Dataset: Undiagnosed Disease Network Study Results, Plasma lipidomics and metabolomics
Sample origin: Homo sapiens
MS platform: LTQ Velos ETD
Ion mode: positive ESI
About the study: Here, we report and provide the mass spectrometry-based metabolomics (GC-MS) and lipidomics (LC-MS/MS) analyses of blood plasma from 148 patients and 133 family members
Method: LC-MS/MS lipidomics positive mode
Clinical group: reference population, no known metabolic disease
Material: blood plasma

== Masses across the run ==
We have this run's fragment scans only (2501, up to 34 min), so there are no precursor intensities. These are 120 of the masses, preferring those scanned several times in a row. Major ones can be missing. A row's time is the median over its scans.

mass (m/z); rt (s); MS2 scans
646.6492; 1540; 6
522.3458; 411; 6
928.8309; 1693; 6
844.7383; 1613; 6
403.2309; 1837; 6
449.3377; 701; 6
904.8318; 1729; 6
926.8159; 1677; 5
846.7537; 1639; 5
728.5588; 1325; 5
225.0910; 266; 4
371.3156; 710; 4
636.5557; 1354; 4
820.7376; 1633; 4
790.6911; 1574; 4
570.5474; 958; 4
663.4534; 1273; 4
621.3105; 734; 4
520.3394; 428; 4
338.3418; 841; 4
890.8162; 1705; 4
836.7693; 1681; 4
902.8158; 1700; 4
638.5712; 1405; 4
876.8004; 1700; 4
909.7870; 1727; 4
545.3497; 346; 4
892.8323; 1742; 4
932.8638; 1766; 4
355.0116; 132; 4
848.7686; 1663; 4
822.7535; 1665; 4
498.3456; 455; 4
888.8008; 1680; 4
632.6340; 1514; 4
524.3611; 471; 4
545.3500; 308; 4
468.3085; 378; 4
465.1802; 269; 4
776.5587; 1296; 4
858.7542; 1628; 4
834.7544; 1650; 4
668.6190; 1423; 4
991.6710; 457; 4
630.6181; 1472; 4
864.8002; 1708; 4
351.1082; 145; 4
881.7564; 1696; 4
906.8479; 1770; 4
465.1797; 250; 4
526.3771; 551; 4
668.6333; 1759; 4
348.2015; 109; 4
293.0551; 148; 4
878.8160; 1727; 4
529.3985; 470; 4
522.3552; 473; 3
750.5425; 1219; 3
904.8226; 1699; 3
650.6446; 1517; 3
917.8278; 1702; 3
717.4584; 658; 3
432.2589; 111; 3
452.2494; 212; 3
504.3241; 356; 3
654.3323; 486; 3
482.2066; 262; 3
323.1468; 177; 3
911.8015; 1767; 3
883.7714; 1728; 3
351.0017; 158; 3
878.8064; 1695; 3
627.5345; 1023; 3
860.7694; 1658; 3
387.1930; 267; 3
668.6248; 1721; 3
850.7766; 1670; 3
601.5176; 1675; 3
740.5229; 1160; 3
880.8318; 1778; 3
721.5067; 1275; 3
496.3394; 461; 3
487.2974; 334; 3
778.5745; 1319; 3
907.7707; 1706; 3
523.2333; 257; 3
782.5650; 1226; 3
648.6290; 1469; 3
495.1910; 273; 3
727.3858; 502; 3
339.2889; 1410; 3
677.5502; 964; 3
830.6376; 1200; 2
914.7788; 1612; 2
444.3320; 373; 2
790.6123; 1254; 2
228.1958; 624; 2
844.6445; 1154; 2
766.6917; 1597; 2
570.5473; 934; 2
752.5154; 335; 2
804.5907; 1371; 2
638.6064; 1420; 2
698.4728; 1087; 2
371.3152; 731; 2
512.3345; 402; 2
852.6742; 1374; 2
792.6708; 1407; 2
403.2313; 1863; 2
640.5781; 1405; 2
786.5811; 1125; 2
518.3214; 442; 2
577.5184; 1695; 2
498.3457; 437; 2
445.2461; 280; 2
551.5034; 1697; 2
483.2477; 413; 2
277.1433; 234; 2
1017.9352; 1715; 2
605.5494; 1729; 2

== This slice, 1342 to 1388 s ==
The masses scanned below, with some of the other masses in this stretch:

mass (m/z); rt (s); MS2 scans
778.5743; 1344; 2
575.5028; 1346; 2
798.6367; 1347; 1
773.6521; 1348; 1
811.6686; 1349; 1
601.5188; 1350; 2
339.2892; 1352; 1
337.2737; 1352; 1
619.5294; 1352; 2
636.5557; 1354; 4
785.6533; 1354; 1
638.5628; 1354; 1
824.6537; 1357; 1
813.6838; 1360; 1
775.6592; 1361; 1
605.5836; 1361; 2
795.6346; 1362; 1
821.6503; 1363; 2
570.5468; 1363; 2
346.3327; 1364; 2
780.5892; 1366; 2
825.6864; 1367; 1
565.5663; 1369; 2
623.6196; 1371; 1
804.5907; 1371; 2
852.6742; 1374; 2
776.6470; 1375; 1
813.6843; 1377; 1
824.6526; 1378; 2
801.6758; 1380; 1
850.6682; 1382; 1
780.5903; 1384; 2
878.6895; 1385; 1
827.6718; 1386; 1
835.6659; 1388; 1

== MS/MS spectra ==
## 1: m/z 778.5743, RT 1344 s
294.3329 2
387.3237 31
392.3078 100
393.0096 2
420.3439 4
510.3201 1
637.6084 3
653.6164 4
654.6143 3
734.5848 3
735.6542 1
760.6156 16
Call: Ion formula C45H81NO7P+; adduct and structure open. Likely class: Glycerophospholipids. A better scan would help confirm this.

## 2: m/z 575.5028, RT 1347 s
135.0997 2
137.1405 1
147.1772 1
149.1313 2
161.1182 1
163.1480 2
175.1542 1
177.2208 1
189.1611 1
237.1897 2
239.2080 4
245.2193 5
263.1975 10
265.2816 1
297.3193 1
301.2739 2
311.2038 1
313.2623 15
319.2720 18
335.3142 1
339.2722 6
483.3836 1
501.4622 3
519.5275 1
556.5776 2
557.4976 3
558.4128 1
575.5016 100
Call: Ion formula probably C37H67O4+. A better scan would help confirm this.

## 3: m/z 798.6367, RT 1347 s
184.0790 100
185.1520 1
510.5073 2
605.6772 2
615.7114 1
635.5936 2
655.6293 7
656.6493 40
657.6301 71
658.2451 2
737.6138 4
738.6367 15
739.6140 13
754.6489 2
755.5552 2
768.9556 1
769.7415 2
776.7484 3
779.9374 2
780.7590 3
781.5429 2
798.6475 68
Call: Ion formula probably C46H89NO7P+.

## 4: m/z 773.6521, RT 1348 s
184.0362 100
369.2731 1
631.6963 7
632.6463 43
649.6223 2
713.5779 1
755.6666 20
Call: Tentatively the lipid PE-Cer 42:1;O2 (C44H89N2O6P, [M+H]+). A better scan would help confirm this.
Peaks:
184.0362 C4H11NO5P+

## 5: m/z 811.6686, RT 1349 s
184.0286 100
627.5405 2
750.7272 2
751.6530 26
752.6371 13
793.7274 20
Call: Ion formula probably C47H92N2O6P+. A better scan would help confirm this.
Peaks:
184.0286 C8H9O3P+•

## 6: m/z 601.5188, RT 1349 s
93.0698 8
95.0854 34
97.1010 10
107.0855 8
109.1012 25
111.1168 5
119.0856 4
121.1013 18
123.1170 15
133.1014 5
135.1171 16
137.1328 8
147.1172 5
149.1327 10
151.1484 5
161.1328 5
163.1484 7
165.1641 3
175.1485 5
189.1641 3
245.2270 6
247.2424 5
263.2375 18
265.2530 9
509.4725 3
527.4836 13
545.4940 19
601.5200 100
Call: Ion formula probably C39H69O4+.
Peaks:
93.0698 C7H9+
95.0854 C7H11+
97.1010 C7H13+
107.0855 C8H11+
109.1012 C8H13+
111.1168 C8H15+
119.0856 C9H11+
121.1013 C9H13+
123.1170 C9H15+
133.1014 C10H13+
135.1171 C10H15+
137.1328 C10H17+
147.1172 C11H15+
149.1327 C11H17+
151.1484 C11H19+
161.1328 C12H17+
163.1484 C12H19+
165.1641 C12H21+
175.1485 C13H19+
189.1641 C14H21+
245.2270 C18H29+
247.2424 C18H31+
263.2375 C18H31O+
265.2530 C18H33O+
509.4725 C36H61O+ (C3H8O3 lost)
527.4836 C36H63O2+ (C3H6O2 lost)
545.4940 C36H65O3+ (C3H4O lost)
601.5200 C39H69O4+ precursor

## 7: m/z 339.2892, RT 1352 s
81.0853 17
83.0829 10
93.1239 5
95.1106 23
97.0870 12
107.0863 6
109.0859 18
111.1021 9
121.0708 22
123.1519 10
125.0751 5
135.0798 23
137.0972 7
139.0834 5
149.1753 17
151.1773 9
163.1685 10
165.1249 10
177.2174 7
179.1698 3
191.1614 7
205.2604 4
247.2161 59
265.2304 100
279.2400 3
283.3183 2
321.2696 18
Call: Ion formula C21H39O3+; adduct and structure open. A better scan would help confirm this.

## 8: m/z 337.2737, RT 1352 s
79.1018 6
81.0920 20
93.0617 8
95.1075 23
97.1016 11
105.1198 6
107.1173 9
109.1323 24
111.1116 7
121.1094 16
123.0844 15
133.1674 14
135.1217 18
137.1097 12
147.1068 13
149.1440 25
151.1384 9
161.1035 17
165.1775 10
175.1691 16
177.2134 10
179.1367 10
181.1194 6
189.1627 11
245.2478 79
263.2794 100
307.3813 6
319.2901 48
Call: Ion formula probably C21H37O3+.

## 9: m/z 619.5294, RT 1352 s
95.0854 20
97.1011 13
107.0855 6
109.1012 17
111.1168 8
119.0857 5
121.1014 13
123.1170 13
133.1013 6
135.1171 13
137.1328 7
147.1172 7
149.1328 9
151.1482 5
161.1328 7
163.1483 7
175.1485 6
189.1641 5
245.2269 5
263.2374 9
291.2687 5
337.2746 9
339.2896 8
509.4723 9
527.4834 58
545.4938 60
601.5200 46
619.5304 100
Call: Ion C39H71O5+, likely [M+H]+ of C39H70O5; structure open.
Peaks:
95.0854 C7H11+
97.1011 C7H13+
107.0855 C8H11+
109.1012 C8H13+
111.1168 C8H15+
119.0857 C9H11+
121.1014 C9H13+
123.1170 C9H15+
133.1013 C10H13+
135.1171 C10H15+
137.1328 C10H17+
147.1172 C11H15+
149.1328 C11H17+
151.1482 C11H19+
161.1328 C12H17+
163.1483 C12H19+
175.1485 C13H19+
189.1641 C14H21+
245.2269 C18H29+
263.2374 C18H31O+
291.2687 C20H35O+
337.2746 C21H37O3+
339.2896 C21H39O3+
509.4723 C36H61O+
527.4834 C36H63O2+ (C3H8O3 lost)
545.4938 C36H65O3+ (C3H6O2 lost)
601.5200 C39H69O4+ (H2O lost)
619.5304 C39H71O5+ precursor

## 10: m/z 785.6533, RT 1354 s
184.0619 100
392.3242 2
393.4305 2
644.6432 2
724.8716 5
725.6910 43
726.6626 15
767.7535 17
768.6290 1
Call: Ion formula probably C45H90N2O6P+. A better scan would help confirm this.

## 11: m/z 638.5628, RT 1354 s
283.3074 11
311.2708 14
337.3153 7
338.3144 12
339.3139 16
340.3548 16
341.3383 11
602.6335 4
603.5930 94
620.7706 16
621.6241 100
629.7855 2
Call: Ion formula probably C39H74NO5+. The selected precursor is its M+2 isotope peak.

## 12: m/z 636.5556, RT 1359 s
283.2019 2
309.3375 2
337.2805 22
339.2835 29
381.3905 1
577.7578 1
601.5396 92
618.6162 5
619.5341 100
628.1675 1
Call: Elutes with scan 9, and the two masses fit one molecule, C39H70O5, as [M+H]+ there and [M+NH4]+ here. So this ion is probably C39H74NO5+.

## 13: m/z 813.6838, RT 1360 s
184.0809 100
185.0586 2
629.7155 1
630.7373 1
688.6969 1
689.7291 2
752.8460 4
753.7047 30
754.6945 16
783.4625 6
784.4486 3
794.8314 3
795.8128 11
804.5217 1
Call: Ion formula C47H94N2O6P+; adduct and structure open. A better scan would help confirm this.

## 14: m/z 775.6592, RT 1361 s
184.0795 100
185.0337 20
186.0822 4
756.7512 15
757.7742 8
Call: Ion formula probably C44H90N2O6P+. The selected precursor is its M+2 isotope peak.

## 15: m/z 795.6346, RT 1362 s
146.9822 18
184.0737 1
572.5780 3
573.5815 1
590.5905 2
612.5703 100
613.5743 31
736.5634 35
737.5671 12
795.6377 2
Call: Ion C44H89N2NaO6P+, likely [M+Na]+ of C44H89N2O6P; structure open. Likely class: Sphingolipids.
Peaks:
146.9822 C2H5NaO4P+
736.5634 C41H80NNaO6P+ (C3H9N lost)
795.6377 C44H89N2NaO6P+ precursor

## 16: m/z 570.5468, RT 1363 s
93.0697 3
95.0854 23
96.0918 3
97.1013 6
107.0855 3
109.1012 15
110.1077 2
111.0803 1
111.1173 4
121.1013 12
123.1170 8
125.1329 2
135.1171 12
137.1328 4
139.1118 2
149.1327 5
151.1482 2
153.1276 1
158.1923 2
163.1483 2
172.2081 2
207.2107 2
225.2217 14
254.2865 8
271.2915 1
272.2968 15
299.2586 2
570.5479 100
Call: Ion formula probably C35H72NO4+. A better scan would help confirm this.
Peaks:
93.0697 C7H9+
95.0854 C7H11+
97.1013 C7H13+
107.0855 C8H11+
109.1012 C8H13+
111.0803 C7H11O+
111.1173 C8H15+
121.1013 C9H13+
123.1170 C9H15+
125.1329 C9H17+
135.1171 C10H15+
137.1328 C10H17+
139.1118 C9H15O+
149.1327 C11H17+
151.1482 C11H19+
153.1276 C10H17O+
163.1483 C12H19+
207.2107 C15H27+
225.2217 C15H29O+
299.2586 C18H35O3+
570.5479 C35H72NO4+ precursor

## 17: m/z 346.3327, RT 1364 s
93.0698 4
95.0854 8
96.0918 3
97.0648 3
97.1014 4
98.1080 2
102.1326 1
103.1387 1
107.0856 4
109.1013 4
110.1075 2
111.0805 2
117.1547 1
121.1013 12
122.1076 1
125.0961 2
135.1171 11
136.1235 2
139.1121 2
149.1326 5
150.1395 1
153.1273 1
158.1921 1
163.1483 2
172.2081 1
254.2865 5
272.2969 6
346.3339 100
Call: Small ions: 139.1121 C9H15O+, 135.1171 C10H15+, 125.0961 C8H13O+, 121.1013 C9H13+, 111.0805 C7H11O+, 109.1013 C8H13+, 107.0856 C8H11+, 97.1014 C7H13+, 97.0648 C6H9O+, 95.0854 C7H11+, 93.0698 C7H9+. Formula candidates: C20H44NO3+, score 0.15. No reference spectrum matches.

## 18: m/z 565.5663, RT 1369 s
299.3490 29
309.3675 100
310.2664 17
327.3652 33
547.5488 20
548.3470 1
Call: Ion formula C36H73N2O2+; adduct and structure open. A better scan would help confirm this. Much of the strong signal is not assigned to this ion.

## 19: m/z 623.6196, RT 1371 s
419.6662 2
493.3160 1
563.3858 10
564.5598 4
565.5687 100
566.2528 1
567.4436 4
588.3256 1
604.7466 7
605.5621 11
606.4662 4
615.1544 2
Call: Likely inorganic or metal-containing ion. A better scan would help confirm this.

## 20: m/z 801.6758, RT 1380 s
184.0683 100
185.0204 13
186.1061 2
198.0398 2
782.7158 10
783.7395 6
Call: Ion formula probably C46H92N2O6P+. The selected precursor is its M+2 isotope peak.

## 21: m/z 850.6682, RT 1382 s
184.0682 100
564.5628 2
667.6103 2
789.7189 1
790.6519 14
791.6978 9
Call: Ion formula probably C50H93NO7P+. Much of the strong signal is not assigned to this ion.

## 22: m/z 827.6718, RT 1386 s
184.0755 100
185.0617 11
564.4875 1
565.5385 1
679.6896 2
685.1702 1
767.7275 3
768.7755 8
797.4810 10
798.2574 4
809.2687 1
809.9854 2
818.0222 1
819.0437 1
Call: Tentatively the lipid PC O-40:3 (C48H92NO7P, [M+H]+). The selected precursor is its M+1 isotope peak.

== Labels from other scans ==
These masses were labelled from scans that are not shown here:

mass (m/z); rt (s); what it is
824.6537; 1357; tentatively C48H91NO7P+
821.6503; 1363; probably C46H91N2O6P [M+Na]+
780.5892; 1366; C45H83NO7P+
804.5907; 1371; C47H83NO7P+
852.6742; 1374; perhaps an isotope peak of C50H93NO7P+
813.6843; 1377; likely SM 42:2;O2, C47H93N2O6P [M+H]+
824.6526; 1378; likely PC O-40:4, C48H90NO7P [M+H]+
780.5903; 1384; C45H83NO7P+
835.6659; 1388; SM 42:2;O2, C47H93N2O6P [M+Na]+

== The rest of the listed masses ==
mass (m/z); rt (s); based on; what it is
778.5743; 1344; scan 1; probably C45H81NO7P+
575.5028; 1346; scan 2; tentatively C37H67O4+
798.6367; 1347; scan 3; tentatively C46H89NO7P+
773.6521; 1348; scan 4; tentatively PE-Cer 42:1;O2, C44H89N2O6P [M+H]+
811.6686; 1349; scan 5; tentatively C47H92N2O6P+
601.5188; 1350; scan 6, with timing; probably [M+H-H2O]+ of the molecule that gives 619.5294 (C39H70O5)
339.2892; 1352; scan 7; probably C21H39O3+
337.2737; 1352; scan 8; tentatively C21H37O3+
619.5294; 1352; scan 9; probably C39H70O5 [M+H]+
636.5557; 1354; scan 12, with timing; probably [M+NH4]+ of the molecule that gives 619.5294 (C39H70O5)
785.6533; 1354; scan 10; tentatively C45H90N2O6P+
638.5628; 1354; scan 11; perhaps an isotope peak of C39H74NO5+
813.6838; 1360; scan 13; probably C47H94N2O6P+
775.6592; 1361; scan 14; perhaps an isotope peak of C44H90N2O6P+
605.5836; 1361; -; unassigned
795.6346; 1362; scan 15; probably C44H89N2O6P [M+Na]+
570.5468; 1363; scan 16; tentatively C35H72NO4+
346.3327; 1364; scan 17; unassigned
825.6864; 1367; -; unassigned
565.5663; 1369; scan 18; probably C36H73N2O2+ (the spectrum may be mixed)
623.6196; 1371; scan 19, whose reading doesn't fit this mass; unassigned
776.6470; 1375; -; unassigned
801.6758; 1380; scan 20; perhaps an isotope peak of C46H92N2O6P+
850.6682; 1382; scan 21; tentatively C50H93NO7P+ (the spectrum may be mixed)
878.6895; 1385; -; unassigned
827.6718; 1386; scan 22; perhaps an isotope peak of C48H93NO7P+

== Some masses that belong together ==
- At 1352 s, 3 masses probably come from one molecule, C39H70O5: 619.5294 [M+H]+, 636.5557 [M+NH4]+ and 601.5188 [M+H-H2O]+.